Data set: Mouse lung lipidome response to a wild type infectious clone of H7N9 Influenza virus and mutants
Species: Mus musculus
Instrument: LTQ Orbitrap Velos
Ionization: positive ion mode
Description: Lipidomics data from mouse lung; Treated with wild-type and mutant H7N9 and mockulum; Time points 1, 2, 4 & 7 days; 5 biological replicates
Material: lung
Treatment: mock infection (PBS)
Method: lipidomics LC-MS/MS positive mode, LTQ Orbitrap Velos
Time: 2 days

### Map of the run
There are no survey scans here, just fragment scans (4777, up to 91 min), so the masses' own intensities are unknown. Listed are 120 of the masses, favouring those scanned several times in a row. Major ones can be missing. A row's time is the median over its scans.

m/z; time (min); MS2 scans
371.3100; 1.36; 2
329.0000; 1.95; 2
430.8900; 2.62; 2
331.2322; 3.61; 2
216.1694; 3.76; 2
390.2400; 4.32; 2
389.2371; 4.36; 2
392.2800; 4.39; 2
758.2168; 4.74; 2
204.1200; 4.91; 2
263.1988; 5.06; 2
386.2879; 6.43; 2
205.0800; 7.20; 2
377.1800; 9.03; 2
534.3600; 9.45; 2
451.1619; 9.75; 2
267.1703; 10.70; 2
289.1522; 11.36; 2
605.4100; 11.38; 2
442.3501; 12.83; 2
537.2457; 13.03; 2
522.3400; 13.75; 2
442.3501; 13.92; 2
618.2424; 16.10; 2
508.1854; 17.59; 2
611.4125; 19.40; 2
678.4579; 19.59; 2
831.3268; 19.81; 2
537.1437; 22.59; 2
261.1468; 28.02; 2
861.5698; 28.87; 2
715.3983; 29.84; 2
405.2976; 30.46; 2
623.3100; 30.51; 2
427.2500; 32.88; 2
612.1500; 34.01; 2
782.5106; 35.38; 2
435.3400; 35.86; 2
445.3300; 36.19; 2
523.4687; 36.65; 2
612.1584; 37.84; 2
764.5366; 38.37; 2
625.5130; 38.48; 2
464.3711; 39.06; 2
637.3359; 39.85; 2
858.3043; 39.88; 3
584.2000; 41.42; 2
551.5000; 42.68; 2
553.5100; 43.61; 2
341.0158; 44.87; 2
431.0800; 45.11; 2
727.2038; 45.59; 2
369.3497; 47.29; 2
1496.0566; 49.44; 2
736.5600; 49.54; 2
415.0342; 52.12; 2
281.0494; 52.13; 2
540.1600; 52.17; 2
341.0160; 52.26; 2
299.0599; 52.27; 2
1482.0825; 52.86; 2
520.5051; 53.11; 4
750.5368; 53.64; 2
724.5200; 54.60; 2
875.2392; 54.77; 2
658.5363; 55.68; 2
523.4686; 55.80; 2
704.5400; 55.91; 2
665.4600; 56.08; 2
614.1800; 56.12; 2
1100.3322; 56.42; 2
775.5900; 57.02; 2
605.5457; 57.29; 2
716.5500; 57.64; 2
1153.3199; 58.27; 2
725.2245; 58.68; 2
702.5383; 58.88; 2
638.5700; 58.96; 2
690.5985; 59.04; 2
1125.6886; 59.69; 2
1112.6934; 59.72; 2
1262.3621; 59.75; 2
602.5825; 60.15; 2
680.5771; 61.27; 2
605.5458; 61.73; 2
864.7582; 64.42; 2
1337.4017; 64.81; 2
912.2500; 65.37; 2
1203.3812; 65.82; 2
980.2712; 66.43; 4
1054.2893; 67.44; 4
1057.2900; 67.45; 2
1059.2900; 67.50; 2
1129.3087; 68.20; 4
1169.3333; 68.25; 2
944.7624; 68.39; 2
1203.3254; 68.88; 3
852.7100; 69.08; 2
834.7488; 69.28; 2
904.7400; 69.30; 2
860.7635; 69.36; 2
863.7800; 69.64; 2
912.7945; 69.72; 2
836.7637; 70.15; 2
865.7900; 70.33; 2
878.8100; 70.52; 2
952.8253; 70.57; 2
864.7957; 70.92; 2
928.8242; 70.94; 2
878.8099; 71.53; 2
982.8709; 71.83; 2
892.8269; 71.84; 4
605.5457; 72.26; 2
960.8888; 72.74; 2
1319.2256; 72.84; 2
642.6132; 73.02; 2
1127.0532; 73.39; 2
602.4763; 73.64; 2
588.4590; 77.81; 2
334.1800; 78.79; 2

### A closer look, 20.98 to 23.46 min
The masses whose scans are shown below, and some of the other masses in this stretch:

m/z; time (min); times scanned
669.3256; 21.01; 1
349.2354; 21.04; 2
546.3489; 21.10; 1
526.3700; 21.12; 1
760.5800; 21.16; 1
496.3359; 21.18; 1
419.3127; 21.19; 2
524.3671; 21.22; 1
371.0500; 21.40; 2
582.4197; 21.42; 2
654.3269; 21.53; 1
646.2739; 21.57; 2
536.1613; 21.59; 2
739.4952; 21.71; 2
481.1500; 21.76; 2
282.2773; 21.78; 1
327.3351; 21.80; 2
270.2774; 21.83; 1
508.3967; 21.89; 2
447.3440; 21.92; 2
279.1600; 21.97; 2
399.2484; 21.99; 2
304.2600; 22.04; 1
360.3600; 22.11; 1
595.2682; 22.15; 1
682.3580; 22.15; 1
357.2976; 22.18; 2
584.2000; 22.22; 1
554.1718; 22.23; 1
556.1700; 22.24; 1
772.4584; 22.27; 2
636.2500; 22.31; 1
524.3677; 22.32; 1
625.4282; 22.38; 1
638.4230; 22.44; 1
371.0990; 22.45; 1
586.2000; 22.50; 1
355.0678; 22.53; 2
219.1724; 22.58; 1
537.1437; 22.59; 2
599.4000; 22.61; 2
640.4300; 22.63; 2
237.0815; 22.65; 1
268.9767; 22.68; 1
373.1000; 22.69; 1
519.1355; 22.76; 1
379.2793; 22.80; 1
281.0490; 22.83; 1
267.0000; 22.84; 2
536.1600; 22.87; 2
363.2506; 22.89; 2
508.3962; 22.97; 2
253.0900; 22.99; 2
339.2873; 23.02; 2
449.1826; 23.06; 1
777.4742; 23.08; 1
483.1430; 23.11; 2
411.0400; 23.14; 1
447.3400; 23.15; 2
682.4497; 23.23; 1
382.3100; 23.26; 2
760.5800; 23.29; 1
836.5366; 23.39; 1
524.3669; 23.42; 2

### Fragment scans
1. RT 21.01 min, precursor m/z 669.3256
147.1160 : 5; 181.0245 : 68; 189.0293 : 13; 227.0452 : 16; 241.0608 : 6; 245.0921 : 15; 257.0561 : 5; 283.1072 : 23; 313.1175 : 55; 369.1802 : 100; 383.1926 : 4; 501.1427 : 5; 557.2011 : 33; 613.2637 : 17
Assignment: Precursor loses C4H8 to 613.2637. Small ions: 147.1160 C11H15+. Candidate ion formulas, none certain: C41H46N2NaO5+ 0.33.

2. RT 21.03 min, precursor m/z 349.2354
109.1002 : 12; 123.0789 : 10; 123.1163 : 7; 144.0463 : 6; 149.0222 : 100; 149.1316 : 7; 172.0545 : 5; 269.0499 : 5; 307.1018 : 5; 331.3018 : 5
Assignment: C21H33O4+; most likely C21H32O4 as [M+H]+. No structure assigned.
Peak formulas, by exact mass: 149.1316: C11H17+ | 149.0222: C8H5O3+ | 123.1163: C9H15+ | 123.0789: C8H11O+ | 109.1002: C8H13+

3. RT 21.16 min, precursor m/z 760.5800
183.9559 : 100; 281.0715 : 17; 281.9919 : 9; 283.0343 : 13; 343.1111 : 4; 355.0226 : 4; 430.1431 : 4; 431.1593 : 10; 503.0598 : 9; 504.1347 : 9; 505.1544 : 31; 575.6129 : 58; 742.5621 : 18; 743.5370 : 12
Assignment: The ion is C42H83NO8P+.

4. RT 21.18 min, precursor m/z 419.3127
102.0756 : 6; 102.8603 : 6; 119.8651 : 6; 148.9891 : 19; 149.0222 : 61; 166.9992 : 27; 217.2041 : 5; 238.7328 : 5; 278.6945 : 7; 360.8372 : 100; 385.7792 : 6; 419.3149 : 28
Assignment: Best ion formula, uncertain: C26H43O4+.

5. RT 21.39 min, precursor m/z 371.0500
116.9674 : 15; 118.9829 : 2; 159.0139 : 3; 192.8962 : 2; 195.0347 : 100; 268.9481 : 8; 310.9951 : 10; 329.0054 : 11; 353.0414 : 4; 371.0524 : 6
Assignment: Reads as metal adduct ion. This scan alone may not settle the call.

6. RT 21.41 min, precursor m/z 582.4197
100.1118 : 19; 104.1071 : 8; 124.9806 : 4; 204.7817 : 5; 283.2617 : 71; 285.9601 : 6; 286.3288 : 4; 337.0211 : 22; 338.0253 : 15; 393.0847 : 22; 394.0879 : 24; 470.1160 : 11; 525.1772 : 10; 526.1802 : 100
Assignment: Small ions: 104.1071 C5H14NO+, 100.1118 C6H14N+.

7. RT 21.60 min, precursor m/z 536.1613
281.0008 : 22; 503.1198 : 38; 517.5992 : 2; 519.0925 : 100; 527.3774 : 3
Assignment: Reads as siloxane background ion. This scan alone may not settle the call.

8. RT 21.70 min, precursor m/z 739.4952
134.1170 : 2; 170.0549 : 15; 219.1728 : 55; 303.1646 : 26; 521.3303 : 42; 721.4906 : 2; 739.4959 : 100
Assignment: Small ions: 170.0549 C6H8N3O3+. Candidate ion formulas, none certain: C42H67N4O7+ 0.12.

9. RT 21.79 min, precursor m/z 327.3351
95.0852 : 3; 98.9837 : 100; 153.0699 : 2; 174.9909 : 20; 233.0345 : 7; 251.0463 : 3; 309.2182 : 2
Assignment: Best ion formula, uncertain: C20H43N2O+. The call may need more than this one scan.

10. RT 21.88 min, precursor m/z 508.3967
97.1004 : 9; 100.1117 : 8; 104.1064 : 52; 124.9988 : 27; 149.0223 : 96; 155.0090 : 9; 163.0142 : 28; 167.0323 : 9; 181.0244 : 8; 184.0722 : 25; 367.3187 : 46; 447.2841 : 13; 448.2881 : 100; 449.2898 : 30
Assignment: Small ions: 104.1064 C5H14NO+, 100.1117 C6H14N+, 97.1004 C7H13+. Often a marker: 104.1064 (choline); isomers are possible.

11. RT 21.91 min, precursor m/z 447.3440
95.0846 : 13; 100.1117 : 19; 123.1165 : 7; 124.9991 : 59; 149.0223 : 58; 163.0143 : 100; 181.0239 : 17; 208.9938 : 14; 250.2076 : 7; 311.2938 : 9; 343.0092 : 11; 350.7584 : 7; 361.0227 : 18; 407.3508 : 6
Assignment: Small ions: 123.1165 C9H15+, 100.1117 C6H14N+, 95.0846 C7H11+.

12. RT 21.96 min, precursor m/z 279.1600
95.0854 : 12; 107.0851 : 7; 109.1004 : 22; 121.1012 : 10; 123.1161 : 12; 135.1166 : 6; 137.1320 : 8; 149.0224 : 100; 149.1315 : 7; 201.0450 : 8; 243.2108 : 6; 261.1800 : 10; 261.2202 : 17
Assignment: Candidate ion formulas, none certain: C13H27O4S+ 0.67. Top candidate: [M+H]+ of C13H26O4S. If C13H27O4S+: peaks explained: 149.1315 C11H17+, 137.1320 C10H17+, 135.1166 C10H15+, 123.1161 C9H15+, 121.1012 C9H13+, 109.1004 C8H13+, 107.0851 C8H11+, 95.0854 C7H11+.

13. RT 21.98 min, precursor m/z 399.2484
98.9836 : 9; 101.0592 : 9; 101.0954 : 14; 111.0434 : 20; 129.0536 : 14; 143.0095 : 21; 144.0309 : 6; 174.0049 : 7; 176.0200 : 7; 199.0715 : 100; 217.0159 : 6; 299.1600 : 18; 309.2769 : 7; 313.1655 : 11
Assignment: [M+H]+ of C18H39O7P; probably Tri(butoxyethyl)phosphate, CCCCOCCOP(=O)(OCCOCCCC)OCCOCCCC or a near isomer. Likely class: Organic phosphoric acids and derivatives.
Peak formulas, by exact mass: 299.1600: C12H28O6P+ loss of C6H12O | 199.0715: C6H16O5P+ | 143.0095: C2H8O5P+ | 129.0536: C6H9O3+ | 111.0434: C6H7O2+ | 101.0954: C6H13O+ | 101.0592: C5H9O2+ | 98.9836: H4O4P+
Chance of each structure for C18H39O7P [M+H]+: Tri(butoxyethyl)phosphate, CCCCOCCOP(=O)(OCCOCCCC)OCCOCCCC, p=0.43 | none of these, p=0.57

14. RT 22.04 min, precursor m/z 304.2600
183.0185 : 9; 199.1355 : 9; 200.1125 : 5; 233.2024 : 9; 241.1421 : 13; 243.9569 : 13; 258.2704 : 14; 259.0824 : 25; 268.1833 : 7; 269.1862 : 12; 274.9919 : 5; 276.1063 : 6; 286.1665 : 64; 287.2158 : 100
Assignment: Best ion formula, uncertain: C18H35NNaO+. Another ion of the same compound would help confirm this. Some main peaks are unassigned, so the spectrum may be mixed.

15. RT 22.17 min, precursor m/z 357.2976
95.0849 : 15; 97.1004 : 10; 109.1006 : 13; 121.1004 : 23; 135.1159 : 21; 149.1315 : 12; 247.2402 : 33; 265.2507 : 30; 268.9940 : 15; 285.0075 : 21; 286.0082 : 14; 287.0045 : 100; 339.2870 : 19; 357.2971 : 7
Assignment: The ion is C21H41O4+.
Peak formulas, by exact mass: 357.2971: C21H41O4+ precursor | 339.2870: C21H39O3+ loss of H2O | 265.2507: C18H33O+ loss of C3H8O3 | 247.2402: C18H31+ | 149.1315: C11H17+ | 135.1159: C10H15+ | 121.1004: C9H13+ | 109.1006: C8H13+ | 97.1004: C7H13+ | 95.0849: C7H11+

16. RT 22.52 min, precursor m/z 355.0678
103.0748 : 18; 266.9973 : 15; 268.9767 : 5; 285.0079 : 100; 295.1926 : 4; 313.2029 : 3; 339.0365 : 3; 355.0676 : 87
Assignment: Reads as siloxane background ion.

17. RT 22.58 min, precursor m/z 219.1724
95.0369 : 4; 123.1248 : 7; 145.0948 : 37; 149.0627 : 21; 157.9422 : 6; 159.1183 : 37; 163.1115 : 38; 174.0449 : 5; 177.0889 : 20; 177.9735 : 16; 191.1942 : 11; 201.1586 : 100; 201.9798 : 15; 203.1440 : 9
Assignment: Precursor loses C4H8 to 163.1115. Small ions: 163.1115 C11H15O+.

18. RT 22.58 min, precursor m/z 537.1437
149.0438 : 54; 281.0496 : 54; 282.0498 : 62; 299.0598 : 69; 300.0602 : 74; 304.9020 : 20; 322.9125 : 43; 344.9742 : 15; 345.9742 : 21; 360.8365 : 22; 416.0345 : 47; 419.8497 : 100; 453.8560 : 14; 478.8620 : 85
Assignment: Small ions: 149.0438 C5H9O5+.

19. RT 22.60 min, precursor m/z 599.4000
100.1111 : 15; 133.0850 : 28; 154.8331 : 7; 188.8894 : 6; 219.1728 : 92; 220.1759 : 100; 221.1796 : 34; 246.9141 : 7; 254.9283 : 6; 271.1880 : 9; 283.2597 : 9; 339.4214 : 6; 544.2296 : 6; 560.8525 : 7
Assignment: Small ions: 133.0850 C6H13O3+, 100.1111 C6H14N+. Often a marker: 133.0850 (polyethylene glycol unit); isomers are possible.

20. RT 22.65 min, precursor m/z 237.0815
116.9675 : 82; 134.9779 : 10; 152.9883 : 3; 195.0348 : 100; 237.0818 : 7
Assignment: Reads as inorganic or metal-containing ion.

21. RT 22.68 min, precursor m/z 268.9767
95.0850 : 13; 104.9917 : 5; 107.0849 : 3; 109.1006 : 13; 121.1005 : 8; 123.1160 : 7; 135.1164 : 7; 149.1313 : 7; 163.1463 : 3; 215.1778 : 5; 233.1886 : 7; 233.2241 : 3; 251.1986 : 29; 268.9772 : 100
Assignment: No annotation.

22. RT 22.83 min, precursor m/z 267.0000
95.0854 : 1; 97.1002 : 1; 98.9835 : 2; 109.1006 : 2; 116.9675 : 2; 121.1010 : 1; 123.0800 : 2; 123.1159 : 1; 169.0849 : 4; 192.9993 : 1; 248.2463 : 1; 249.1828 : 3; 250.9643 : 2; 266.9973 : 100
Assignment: Not annotated.

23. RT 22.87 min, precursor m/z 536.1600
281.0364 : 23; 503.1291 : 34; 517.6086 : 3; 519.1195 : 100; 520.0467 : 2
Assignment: Reads as siloxane background ion. This scan alone may not settle the call.

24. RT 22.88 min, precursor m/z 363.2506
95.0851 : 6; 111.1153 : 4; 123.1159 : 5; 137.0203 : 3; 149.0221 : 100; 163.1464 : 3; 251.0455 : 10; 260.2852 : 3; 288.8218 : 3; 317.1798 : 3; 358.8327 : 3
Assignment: Candidate ion formulas, none certain: C22H35O4+ 0.78. Top candidate: [M+H]+ of C22H34O4. If C22H35O4+: peaks explained: 149.0221 C8H5O3+, 123.1159 C9H15+, 95.0851 C7H11+.

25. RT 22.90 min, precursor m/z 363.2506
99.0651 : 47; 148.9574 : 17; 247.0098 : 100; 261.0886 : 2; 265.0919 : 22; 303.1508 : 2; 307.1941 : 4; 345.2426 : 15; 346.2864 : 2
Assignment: The ion is C22H35O4+. This scan alone may not settle the call. Some main peaks are unassigned, so the spectrum may be mixed.

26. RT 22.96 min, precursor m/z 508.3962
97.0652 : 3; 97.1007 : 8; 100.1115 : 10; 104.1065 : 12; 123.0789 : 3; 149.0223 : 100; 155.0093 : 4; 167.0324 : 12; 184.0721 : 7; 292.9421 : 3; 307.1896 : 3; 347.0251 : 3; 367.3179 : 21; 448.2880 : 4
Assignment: Best ion formula, uncertain: C30H54NO5+. The call may need more than this one scan.
Peak formulas, by exact mass: 367.3179: C23H43O3+ loss of C7H11NO2 | 167.0324: C8H7O4+ | 149.0223: C8H5O3+ | 97.1007: C7H13+

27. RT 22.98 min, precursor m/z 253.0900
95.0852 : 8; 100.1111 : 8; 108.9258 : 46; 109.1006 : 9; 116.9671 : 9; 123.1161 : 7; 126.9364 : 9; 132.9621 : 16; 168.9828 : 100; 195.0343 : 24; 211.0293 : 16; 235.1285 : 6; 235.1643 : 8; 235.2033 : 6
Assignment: Small ions: 123.1161 C9H15+, 109.1006 C8H13+, 95.0852 C7H11+.

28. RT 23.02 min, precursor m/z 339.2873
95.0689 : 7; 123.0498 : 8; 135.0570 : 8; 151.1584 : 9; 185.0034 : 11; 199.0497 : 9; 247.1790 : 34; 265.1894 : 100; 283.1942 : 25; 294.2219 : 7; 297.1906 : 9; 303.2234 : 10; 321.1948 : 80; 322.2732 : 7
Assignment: The ion is C21H39O3+. This scan alone may not settle the call. Some main peaks are unassigned, so the spectrum may be mixed.

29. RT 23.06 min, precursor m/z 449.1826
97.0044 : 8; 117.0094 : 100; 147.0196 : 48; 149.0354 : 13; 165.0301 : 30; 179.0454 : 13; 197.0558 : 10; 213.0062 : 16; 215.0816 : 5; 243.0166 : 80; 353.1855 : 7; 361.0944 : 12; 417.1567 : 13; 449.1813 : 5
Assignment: Best ion formula, uncertain: C20H35O7P2+.
Peak formulas, by exact mass: 449.1813: C20H35O7P2+ precursor | 417.1567: C19H31O6P2+ loss of CH4O | 361.0944: C15H23O6P2+ loss of C5H12O | 353.1855: C19H30O4P+ loss of CH5O3P | 243.0166: C6H13O6P2+ | 215.0816: C10H16O3P+ | 213.0062: C5H11O5P2+ | 179.0454: C6H12O4P+ | 165.0301: C5H10O4P+ | 149.0354: C5H10O3P+ | 147.0196: C5H8O3P+ | 97.0044: CH6O3P+

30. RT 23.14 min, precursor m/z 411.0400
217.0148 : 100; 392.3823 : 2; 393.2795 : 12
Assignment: Candidate ion formulas, none certain: C12H16N2O12P+ 0.23.

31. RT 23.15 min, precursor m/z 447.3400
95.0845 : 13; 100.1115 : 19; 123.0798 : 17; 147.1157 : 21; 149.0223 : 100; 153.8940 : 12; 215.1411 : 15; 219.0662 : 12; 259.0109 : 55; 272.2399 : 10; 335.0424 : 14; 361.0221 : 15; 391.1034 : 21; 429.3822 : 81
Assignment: Small ions: 147.1157 C11H15+, 123.0798 C8H11O+, 100.1115 C6H14N+, 95.0845 C7H11+.

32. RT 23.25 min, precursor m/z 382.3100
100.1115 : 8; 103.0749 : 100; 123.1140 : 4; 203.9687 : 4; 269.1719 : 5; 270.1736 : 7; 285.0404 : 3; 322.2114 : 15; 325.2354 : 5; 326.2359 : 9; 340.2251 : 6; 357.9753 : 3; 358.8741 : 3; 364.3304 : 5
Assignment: Small ions: 103.0749 C5H11O2+, 100.1115 C6H14N+.

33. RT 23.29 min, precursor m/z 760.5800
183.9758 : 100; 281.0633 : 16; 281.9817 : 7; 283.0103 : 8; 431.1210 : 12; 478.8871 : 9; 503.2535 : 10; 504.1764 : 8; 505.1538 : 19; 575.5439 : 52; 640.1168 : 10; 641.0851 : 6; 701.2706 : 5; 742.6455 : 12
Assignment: Best ion formula, uncertain: C42H83NO8P+.

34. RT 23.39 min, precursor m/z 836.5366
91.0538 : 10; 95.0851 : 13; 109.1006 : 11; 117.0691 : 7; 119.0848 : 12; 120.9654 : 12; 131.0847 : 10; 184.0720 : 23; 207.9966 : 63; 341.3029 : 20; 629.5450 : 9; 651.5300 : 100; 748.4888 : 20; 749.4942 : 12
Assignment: A weak lead: PS 40:6, C46H78NO10P, [M+H]+.
Peak formulas, by exact mass: 748.4888: C42H71NO8P+ loss of C4H8O2 | 629.5450: C41H73O4+ | 341.3029: C21H41O3+ | 184.0720: C5H15NO4P+ | 131.0847: C10H11+ | 119.0848: C9H11+ | 117.0691: C9H9+ | 109.1006: C8H13+ | 95.0851: C7H11+ | 91.0538: C7H7+

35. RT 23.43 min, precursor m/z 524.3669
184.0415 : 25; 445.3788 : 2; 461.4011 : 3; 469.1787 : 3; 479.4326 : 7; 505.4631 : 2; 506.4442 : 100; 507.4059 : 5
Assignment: The ion is C26H55NO7P+. Some main peaks are unassigned, so the spectrum may be mixed.

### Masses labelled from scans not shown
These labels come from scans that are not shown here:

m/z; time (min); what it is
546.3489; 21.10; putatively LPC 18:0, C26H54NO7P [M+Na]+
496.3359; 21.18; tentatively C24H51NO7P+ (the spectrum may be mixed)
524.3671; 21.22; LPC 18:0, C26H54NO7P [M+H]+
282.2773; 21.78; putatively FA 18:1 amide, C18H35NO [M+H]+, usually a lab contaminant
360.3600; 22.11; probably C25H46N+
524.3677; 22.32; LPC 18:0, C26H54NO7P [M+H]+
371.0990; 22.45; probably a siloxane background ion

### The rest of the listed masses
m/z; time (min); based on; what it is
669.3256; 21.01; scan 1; unassigned
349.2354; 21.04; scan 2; probably C21H32O4 [M+H]+
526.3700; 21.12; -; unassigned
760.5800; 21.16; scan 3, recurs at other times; probably C42H83NO8P+ (perhaps background, or a peak's tail)
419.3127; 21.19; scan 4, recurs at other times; tentatively C26H43O4+ (perhaps background, or a peak's tail)
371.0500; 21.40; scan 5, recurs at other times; probably a metal adduct ion (perhaps background, or a peak's tail)
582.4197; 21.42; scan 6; unassigned
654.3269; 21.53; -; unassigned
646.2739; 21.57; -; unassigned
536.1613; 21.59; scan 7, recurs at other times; probably a siloxane background ion (perhaps background, or a peak's tail)
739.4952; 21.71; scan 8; unassigned
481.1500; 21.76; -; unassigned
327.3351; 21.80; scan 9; tentatively C20H43N2O+
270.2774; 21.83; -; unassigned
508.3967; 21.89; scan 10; unassigned
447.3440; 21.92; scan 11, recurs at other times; unassigned (perhaps background, or a peak's tail)
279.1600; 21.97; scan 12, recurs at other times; unassigned (perhaps background, or a peak's tail)
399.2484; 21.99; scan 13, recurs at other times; likely Tri(butoxyethyl)phosphate or an isomer, C18H39O7P [M+H]+, usually a lab contaminant (perhaps background, or a peak's tail)
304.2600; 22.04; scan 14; tentatively C18H35NNaO+ (the spectrum may be mixed)
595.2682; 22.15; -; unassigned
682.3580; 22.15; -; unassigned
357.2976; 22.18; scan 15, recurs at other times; C21H41O4+ (perhaps background, or a peak's tail)
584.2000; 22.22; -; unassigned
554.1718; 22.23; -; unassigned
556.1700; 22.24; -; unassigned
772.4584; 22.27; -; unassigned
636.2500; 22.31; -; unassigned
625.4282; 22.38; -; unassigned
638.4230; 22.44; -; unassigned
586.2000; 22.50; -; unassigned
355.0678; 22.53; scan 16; probably a siloxane background ion
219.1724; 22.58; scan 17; unassigned
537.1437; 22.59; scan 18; unassigned
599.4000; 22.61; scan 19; unassigned
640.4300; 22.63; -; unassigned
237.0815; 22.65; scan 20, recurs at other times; probably an inorganic or metal-containing ion (perhaps background, or a peak's tail)
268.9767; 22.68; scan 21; unassigned
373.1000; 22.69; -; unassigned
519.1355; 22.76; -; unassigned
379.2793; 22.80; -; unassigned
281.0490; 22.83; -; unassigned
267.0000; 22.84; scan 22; unassigned
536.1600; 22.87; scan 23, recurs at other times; probably a siloxane background ion (perhaps background, or a peak's tail)
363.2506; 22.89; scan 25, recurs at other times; probably C22H35O4+ (the spectrum may be mixed) (perhaps background, or a peak's tail)
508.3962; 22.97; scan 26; tentatively C30H54NO5+
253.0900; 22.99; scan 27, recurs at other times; unassigned (perhaps background, or a peak's tail)
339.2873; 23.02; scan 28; probably C21H39O3+ (the spectrum may be mixed)
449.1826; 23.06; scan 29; tentatively C20H35O7P2+
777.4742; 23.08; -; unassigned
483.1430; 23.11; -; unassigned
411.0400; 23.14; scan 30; unassigned
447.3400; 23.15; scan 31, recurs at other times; unassigned (perhaps background, or a peak's tail)
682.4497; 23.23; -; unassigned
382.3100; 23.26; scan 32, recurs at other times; unassigned (perhaps background, or a peak's tail)
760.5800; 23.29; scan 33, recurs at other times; tentatively C42H83NO8P+ (perhaps background, or a peak's tail)
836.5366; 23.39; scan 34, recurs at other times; tentatively PS 40:6, C46H78NO10P [M+H]+ (perhaps background, or a peak's tail)
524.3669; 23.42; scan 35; probably C26H55NO7P+ (the spectrum may be mixed)